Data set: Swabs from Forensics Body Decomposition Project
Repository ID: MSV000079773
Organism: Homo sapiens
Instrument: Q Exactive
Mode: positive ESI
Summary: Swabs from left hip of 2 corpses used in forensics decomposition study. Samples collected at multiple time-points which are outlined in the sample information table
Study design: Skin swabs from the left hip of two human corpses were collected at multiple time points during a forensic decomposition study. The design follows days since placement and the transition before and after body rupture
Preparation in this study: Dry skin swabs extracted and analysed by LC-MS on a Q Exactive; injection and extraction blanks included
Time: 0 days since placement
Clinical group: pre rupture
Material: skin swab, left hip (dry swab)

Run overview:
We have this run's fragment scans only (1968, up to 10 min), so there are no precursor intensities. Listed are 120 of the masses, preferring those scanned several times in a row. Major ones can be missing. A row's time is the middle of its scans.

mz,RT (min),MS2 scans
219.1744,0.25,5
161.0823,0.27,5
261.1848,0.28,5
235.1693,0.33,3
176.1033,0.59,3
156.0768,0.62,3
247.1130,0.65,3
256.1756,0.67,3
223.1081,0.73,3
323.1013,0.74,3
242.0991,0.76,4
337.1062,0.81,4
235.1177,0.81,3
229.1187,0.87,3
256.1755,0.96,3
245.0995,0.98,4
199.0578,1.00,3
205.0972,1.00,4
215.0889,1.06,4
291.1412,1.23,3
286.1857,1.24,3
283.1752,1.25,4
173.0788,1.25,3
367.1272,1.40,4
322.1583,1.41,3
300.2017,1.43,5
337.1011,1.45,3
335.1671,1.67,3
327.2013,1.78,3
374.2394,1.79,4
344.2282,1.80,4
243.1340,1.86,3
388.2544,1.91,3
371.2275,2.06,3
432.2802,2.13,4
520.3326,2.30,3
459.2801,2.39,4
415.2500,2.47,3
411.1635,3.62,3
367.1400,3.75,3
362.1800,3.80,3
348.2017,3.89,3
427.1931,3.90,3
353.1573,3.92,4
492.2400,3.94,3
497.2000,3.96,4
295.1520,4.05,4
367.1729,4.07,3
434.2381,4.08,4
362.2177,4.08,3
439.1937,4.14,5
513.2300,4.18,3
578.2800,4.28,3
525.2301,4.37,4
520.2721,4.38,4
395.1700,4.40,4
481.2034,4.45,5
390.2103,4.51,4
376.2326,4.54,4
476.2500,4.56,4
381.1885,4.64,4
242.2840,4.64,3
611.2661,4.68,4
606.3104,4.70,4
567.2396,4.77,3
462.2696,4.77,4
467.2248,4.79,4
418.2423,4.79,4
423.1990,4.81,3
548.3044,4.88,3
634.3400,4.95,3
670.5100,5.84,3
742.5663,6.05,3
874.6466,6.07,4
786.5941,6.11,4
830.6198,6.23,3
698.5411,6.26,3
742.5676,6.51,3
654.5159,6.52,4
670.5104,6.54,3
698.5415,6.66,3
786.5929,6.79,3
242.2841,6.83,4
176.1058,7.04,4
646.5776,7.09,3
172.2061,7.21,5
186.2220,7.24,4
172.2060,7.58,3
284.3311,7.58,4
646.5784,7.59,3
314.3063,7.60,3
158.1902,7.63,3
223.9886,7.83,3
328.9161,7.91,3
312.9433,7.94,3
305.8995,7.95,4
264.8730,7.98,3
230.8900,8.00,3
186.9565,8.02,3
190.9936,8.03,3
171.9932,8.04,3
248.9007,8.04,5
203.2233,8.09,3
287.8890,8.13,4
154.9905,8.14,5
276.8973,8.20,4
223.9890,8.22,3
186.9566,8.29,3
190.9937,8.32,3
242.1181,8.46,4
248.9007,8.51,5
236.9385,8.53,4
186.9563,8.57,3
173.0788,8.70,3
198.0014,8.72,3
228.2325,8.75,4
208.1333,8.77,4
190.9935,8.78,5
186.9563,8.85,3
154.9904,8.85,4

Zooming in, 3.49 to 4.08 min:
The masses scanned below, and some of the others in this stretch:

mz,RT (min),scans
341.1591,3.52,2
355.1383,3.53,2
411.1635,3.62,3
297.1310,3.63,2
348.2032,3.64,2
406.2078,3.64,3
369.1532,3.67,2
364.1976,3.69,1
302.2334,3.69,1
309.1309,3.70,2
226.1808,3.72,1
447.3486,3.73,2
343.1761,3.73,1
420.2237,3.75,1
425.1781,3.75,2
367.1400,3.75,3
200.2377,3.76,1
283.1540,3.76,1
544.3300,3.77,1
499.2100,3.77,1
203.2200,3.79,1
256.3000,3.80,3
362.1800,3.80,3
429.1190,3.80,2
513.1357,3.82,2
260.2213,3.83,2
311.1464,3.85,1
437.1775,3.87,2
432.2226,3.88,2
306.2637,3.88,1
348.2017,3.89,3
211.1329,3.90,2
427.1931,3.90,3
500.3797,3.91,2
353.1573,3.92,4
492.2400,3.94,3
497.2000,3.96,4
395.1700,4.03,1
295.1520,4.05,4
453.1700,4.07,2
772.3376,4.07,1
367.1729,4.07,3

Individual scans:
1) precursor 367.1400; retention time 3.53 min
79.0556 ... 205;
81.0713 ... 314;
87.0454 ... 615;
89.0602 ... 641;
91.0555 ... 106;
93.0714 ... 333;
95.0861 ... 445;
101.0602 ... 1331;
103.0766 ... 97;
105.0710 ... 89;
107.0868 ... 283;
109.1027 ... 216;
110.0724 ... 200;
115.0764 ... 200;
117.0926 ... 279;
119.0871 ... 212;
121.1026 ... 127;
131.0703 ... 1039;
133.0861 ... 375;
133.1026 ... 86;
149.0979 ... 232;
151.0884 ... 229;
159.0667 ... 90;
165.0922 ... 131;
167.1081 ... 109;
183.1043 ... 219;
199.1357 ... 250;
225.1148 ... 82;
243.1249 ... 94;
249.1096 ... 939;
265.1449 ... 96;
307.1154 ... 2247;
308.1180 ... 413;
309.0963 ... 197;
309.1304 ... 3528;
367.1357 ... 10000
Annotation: Low-mass fragments fit 115.0764 C6H11O2+, 107.0868 C8H11+, 101.0602 C5H9O2+, 95.0861 C7H11+, 89.0602 C4H9O2+. Possible markers: 89.0602 (polyethylene glycol unit). No confident formula. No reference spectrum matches.

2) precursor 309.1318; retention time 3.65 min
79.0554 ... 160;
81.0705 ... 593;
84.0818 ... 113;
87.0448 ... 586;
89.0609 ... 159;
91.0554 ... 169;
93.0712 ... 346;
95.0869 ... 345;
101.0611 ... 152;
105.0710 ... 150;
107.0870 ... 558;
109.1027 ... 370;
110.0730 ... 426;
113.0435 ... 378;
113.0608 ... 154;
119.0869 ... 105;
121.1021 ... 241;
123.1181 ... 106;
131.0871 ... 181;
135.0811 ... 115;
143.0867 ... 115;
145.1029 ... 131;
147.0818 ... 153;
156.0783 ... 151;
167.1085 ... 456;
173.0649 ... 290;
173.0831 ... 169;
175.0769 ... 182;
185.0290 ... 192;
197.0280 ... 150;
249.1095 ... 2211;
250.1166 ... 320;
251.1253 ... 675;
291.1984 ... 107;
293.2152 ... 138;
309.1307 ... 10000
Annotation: Tentative composition C14H22NaO6+.
Peak formulas, by exact mass: 79.0554 C6H7+; 81.0705 C6H9+; 87.0448 C4H7O2+; 89.0609 C4H9O2+; 91.0554 C7H7+; 105.0710 C8H9+; 113.0608 C6H9O2+; 121.1021 C9H13+; 123.1181 C9H15+; 135.0811 C9H11O+; 143.0867 C11H11+; 147.0818 C10H11O+; 249.1095 C12H18NaO4+ (loss of C2H4O2); 251.1253 C12H20NaO4+ (loss of C2H2O2); 309.1307 C14H22NaO6+ precursor

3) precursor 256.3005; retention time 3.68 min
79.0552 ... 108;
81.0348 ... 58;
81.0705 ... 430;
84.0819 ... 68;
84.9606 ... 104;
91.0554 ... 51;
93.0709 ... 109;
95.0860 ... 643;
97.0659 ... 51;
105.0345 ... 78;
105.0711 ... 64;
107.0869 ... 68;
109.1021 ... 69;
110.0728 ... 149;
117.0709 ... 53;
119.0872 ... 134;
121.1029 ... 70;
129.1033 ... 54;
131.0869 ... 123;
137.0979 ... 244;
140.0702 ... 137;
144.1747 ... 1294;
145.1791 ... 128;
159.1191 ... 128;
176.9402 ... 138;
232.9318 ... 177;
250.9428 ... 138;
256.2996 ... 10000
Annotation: Tentative composition C17H38N+. A better scan would help confirm this.

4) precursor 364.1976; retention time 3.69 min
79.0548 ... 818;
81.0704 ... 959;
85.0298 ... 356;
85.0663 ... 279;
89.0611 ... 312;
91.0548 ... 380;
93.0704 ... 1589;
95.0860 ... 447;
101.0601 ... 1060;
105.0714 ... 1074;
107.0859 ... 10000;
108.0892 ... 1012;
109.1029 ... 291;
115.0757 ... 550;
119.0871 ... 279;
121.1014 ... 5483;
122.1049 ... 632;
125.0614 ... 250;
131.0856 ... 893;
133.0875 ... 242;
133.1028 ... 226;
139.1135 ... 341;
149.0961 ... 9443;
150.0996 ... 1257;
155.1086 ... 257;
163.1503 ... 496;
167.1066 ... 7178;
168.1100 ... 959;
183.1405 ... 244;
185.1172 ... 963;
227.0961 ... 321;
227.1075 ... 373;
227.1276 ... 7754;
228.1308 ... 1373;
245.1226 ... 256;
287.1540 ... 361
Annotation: Likely formula C16H26O8 ([M+NH4]+, ion C16H30NO8+).
Peak formulas, by exact mass: 79.0548 C6H7+; 81.0704 C6H9+; 93.0704 C7H9+; 95.0860 C7H11+; 101.0601 C5H9O2+; 107.0859 C8H11+; 115.0757 C6H11O2+; 121.1014 C9H13+; 131.0856 C10H11+; 149.0961 C10H13O+; 167.1066 C10H15O2+; 185.1172 C10H17O3+; 227.1276 C12H19O4+

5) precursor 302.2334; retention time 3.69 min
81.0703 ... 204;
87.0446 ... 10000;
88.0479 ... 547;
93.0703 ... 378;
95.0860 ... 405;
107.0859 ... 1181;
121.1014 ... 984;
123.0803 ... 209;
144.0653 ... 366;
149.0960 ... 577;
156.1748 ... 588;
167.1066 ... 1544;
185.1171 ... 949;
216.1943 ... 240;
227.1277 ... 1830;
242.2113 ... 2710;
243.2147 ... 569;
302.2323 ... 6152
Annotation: The ion is C16H32NO4+.
Peak formulas, by exact mass: 87.0446 C4H7O2+; 95.0860 C7H11+; 107.0859 C8H11+; 121.1014 C9H13+; 149.0960 C10H13O+; 156.1748 C10H22N+; 185.1171 C10H17O3+; 242.2113 C14H28NO2+ (loss of C2H4O2); 302.2323 C16H32NO4+ precursor

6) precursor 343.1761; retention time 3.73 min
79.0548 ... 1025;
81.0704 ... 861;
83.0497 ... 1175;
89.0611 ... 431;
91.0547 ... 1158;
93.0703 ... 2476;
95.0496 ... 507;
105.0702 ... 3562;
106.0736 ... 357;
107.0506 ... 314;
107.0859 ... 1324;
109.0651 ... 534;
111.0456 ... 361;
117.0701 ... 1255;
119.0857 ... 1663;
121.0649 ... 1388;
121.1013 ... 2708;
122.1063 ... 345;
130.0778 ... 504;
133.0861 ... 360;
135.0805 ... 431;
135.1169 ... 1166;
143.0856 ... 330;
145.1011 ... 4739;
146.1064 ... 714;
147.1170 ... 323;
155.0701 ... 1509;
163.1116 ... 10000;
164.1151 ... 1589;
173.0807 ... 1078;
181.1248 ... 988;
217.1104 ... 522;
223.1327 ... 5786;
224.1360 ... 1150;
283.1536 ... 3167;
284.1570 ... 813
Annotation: Likely formula C17H26O7 ([M+H]+, ion C17H27O7+). Likely class: Carboxylic acids and derivatives.
Peak formulas, by exact mass: 79.0548 C6H7+; 81.0704 C6H9+; 83.0497 C5H7O+; 91.0547 C7H7+; 93.0703 C7H9+; 95.0496 C6H7O+; 105.0702 C8H9+; 107.0859 C8H11+; 109.0651 C7H9O+; 117.0701 C9H9+; 119.0857 C9H11+; 121.0649 C8H9O+; 121.1013 C9H13+; 135.0805 C9H11O+; 135.1169 C10H15+; 145.1011 C11H13+; 155.0701 C8H11O3+; 163.1116 C11H15O+; 173.0807 C8H13O4+; 223.1327 C13H19O3+; 283.1536 C15H23O5+ (loss of C2H4O2)

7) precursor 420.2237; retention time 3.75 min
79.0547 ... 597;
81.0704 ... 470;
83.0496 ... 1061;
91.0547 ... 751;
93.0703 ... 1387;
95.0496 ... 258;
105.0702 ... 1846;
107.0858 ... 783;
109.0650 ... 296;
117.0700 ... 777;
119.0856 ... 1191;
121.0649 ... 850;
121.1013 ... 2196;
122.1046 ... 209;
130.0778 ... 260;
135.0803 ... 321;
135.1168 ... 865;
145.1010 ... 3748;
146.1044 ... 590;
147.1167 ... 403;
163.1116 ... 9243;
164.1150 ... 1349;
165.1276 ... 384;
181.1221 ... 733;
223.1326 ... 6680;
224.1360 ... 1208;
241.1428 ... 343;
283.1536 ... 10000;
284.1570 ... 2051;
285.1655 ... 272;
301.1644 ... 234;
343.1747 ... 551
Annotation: Likely formula C19H30O9 ([M+NH4]+, ion C19H34NO9+).
Peak formulas, by exact mass: 79.0547 C6H7+; 81.0704 C6H9+; 83.0496 C5H7O+; 91.0547 C7H7+; 93.0703 C7H9+; 105.0702 C8H9+; 107.0858 C8H11+; 117.0700 C9H9+; 119.0856 C9H11+; 121.0649 C8H9O+; 121.1013 C9H13+; 135.1168 C10H15+; 145.1010 C11H13+; 147.1167 C11H15+; 163.1116 C11H15O+; 181.1221 C11H17O2+; 223.1326 C13H19O3+; 283.1536 C15H23O5+; 343.1747 C17H27O7+ (loss of C2H7NO2)
Structure candidates for C19H30O9 [M+NH4]+, most likely first: CC(=O)OCC(OC(C)=O)C(OC(C)=O)C1OC(C)(C)CC(OC(C)=O)C1C (0.07); CCC(OC(C)=O)C(C)C1OC(OC(C)=O)(C(=O)OC)CC(OC(C)=O)C1C (0.03); not listed (0.90)

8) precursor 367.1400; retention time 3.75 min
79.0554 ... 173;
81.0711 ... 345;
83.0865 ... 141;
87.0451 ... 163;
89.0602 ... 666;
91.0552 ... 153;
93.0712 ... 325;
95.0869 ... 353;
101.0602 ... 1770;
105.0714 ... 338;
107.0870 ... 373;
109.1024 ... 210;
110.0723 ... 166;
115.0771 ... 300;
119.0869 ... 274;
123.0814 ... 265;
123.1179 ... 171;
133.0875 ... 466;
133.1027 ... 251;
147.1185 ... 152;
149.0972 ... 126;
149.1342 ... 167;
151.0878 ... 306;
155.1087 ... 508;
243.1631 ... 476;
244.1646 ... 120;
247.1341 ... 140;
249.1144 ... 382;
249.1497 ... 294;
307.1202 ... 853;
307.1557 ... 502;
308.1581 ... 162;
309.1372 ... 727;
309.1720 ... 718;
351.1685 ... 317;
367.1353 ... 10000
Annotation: Neutral losses: C2H4O2 to 307.1202. Low-mass fragments fit 149.0972 C10H13O+, 123.1179 C9H15+, 123.0814 C8H11O+, 109.1024 C8H13+, 91.0552 C7H7+, 89.0602 C4H9O2+, 87.0451 C4H7O2+, 83.0865 C6H11+, 81.0711 C6H9+, 79.0554 C6H7+. Possible markers: 89.0602 (polyethylene glycol unit). No confident formula. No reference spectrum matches.

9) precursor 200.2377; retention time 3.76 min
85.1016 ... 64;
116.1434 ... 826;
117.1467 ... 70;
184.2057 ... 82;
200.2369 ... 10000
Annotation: The ion is C13H30N+.
Peak formulas, by exact mass: 85.1016 C6H13+; 116.1434 C7H18N+ (loss of C6H12); 184.2057 C12H26N+ (loss of CH4); 200.2369 C13H30N+ precursor

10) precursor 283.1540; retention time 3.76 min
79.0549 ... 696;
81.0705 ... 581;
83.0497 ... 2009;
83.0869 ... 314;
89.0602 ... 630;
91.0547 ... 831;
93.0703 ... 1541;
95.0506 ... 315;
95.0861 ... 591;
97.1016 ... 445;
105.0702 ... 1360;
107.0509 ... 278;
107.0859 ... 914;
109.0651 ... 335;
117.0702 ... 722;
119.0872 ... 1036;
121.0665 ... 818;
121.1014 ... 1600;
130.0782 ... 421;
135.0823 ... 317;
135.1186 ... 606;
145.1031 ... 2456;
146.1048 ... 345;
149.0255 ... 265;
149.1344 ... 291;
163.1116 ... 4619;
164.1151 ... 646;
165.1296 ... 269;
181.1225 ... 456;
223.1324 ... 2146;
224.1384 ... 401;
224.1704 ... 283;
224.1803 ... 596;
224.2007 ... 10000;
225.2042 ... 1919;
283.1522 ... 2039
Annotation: Likely formula C15H22O5 ([M+H]+, ion C15H23O5+). Some main peaks are unassigned, so the spectrum may be mixed.

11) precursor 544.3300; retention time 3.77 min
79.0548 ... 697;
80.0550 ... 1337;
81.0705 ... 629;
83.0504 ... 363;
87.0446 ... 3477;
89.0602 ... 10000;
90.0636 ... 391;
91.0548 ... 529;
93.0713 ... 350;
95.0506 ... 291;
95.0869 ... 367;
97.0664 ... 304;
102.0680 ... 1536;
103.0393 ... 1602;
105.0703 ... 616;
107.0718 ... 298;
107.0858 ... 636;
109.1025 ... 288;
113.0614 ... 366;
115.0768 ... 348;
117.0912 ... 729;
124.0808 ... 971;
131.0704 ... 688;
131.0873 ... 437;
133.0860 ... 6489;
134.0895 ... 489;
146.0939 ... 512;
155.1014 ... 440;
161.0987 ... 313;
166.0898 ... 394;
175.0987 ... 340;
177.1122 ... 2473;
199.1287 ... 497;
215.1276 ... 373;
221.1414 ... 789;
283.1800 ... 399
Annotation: Low-mass fragments fit 107.0858 C8H11+, 105.0703 C8H9+, 103.0393 C4H7O3+, 91.0548 C7H7+, 89.0602 C4H9O2+, 87.0446 C4H7O2+, 81.0705 C6H9+, 79.0548 C6H7+. Possible markers: 89.0602 (polyethylene glycol unit). No confident formula. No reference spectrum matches.

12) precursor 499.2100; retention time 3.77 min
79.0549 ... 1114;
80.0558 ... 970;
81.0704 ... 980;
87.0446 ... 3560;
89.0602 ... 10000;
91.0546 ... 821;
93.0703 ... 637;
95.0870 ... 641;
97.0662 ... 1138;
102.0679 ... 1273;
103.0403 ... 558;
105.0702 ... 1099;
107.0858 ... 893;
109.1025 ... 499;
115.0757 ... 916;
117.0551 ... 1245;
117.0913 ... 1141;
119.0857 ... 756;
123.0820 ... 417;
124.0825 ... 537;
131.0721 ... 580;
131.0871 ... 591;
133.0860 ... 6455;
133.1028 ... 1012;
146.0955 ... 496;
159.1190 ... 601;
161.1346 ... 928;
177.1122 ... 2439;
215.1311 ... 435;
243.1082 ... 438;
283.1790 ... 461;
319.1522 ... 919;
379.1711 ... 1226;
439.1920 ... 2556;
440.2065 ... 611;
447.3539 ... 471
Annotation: Low-mass fragments fit 119.0857 C9H11+, 117.0551 C5H9O3+, 107.0858 C8H11+, 105.0702 C8H9+, 93.0703 C7H9+, 91.0546 C7H7+, 89.0602 C4H9O2+, 87.0446 C4H7O2+, 81.0704 C6H9+, 79.0549 C6H7+. Possible markers: 89.0602 (polyethylene glycol unit). No confident formula. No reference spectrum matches.

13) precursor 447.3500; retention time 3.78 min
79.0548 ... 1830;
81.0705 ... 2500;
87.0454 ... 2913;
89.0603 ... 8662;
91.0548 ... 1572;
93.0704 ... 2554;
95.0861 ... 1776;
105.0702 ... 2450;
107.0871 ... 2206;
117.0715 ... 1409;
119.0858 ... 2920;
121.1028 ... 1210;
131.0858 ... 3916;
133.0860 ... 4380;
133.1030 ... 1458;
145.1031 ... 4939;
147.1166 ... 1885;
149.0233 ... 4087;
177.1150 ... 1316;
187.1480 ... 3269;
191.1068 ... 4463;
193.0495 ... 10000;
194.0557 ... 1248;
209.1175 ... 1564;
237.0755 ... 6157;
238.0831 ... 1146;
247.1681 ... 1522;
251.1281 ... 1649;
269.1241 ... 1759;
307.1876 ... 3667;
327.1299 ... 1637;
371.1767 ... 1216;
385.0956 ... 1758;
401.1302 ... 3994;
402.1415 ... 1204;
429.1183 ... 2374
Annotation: Low-mass fragments fit 147.1166 C11H15+, 131.0858 C10H11+, 119.0858 C9H11+, 105.0702 C8H9+, 95.0861 C7H11+, 93.0704 C7H9+, 91.0548 C7H7+, 89.0603 C4H9O2+, 81.0705 C6H9+, 79.0548 C6H7+. Possible markers: 91.0548 (benzyl or tropylium), 89.0603 (polyethylene glycol unit). No confident formula. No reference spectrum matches.

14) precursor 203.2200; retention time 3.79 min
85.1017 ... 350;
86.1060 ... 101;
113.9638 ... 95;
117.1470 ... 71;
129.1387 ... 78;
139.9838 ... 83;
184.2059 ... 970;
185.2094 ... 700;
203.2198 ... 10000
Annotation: Neutral losses: H2O to 185.2094. No confident formula. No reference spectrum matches.

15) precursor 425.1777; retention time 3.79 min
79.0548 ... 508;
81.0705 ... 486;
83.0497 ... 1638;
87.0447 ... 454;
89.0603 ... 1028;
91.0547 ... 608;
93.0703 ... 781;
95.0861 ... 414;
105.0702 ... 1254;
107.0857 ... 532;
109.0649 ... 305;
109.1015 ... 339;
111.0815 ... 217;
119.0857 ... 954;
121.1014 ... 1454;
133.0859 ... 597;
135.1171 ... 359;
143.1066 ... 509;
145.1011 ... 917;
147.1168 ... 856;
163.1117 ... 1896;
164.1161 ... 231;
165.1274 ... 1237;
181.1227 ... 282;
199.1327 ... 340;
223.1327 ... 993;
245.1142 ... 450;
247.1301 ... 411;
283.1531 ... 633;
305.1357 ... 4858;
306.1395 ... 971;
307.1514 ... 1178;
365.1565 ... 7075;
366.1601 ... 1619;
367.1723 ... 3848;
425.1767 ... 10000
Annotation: Elutes with scan 7, and the two masses fit one molecule, C19H30O9, as [M+NH4]+ there and [M+Na]+ here. That would make the ion C19H30NaO9+.
Peak formulas, by exact mass: 79.0548 C6H7+; 81.0705 C6H9+; 83.0497 C5H7O+; 87.0447 C4H7O2+; 89.0603 C4H9O2+; 91.0547 C7H7+; 93.0703 C7H9+; 95.0861 C7H11+; 105.0702 C8H9+; 107.0857 C8H11+; 109.0649 C7H9O+; 109.1015 C8H13+; 119.0857 C9H11+; 121.1014 C9H13+; 135.1171 C10H15+; 143.1066 C8H15O2+; 145.1011 C11H13+; 147.1168 C11H15+; 163.1117 C11H15O+; 165.1274 C11H17O+; 199.1327 C11H19O3+; 223.1327 C13H19O3+; 245.1142 C13H18NaO3+; 247.1301 C13H20NaO3+; 305.1357 C15H22NaO5+; 307.1514 C15H24NaO5+; 365.1565 C17H26NaO7+ (loss of C2H4O2); 367.1723 C17H28NaO7+ (loss of C2H2O2); 425.1767 C19H30NaO9+ precursor
Structure candidates for C19H30O9 [M+Na]+, most likely first: CCC(OC(C)=O)C(C)C1OC(OC(C)=O)(C(=O)OC)CC(OC(C)=O)C1C (0.07); CC(=O)OCC(OC(C)=O)C(OC(C)=O)C1OC(C)(C)CC(OC(C)=O)C1C (0.05); CCC(OC(C)=O)C(OC(C)=O)C1OC(C)(C(=O)OC)CC(OC(C)=O)C1C (0.04); CCC(OC(C)=O)C(OC(C)=O)C1OC(OC(C)=O)(C(=O)OC)CC(C)C1C (0.04); not listed (0.80)

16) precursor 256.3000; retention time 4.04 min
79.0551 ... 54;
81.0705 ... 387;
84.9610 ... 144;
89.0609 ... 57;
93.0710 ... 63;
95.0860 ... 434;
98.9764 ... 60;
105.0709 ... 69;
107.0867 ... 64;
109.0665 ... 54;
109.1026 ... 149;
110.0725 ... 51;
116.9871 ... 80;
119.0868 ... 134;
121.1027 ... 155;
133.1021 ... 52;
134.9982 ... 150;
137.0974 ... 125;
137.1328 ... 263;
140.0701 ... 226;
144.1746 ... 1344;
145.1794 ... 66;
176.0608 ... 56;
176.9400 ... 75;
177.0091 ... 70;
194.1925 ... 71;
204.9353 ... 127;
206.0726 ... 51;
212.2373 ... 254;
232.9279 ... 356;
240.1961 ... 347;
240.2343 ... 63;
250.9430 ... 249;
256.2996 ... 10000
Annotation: The ion is C17H38N+. A better scan would help confirm this.

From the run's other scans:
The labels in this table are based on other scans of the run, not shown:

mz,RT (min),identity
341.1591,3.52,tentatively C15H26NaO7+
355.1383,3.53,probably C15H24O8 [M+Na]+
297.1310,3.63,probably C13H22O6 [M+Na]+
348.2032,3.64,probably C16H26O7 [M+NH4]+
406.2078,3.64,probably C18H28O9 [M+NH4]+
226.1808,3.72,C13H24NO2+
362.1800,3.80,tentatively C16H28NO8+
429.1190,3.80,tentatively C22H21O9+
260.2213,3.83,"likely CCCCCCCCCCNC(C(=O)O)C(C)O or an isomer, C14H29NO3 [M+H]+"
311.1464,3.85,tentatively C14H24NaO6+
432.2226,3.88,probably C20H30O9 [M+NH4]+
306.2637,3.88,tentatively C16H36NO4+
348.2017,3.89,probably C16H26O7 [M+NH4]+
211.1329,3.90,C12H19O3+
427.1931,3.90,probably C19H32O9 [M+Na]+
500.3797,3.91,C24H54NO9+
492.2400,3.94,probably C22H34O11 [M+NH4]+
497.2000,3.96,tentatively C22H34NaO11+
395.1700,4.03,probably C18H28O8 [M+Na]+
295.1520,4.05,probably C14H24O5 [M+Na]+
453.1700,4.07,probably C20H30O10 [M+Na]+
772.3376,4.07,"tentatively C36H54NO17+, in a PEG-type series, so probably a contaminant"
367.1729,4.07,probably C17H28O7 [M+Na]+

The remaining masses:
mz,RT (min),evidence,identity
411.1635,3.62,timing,probably [M+Na]+ of the molecule that gives 406.2078 (C18H28O9)
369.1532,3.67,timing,probably [M+Na]+ of the molecule that gives 364.1976 (C16H26O8)
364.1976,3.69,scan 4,probably C16H26O8 [M+NH4]+
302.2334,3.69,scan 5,C16H32NO4+
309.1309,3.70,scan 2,tentatively C14H22NaO6+
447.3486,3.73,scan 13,not assigned
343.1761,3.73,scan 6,probably C17H26O7 [M+H]+
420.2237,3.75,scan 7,probably C19H30O9 [M+NH4]+
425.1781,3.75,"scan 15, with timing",probably [M+Na]+ of the molecule that gives 420.2237 (C19H30O9)
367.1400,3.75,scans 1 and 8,not assigned
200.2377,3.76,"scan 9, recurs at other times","C13H30N+ (perhaps background, or a peak's tail)"
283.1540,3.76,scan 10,probably C15H22O5 [M+H]+ (the spectrum may be mixed)
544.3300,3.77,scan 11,not assigned
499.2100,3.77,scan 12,not assigned
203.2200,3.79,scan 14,not assigned
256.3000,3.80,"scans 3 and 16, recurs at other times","tentatively C17H38N+ (perhaps background, or a peak's tail)"
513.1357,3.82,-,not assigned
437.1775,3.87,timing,probably [M+Na]+ of the molecule that gives 432.2226 (C20H30O9)
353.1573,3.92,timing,probably [M+Na]+ of the molecule that gives 348.2017 (C16H26O7)

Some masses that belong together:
- At 3.64 min, 2 masses probably come from one molecule, C18H28O9: 406.2078 [M+NH4]+ and 411.1635 [M+Na]+.
- At 3.69 min, 2 masses probably come from one molecule, C16H26O8: 364.1976 [M+NH4]+ and 369.1532 [M+Na]+.
- At 3.75 min, 2 masses probably come from one molecule, C19H30O9: 420.2237 [M+NH4]+ and 425.1781 [M+Na]+.
- At 3.88 min, 2 masses probably come from one molecule, C20H30O9: 432.2226 [M+NH4]+ and 437.1775 [M+Na]+.
- At 3.89 min, 2 masses probably come from one molecule, C16H26O7: 348.2017 [M+NH4]+ and 353.1573 [M+Na]+.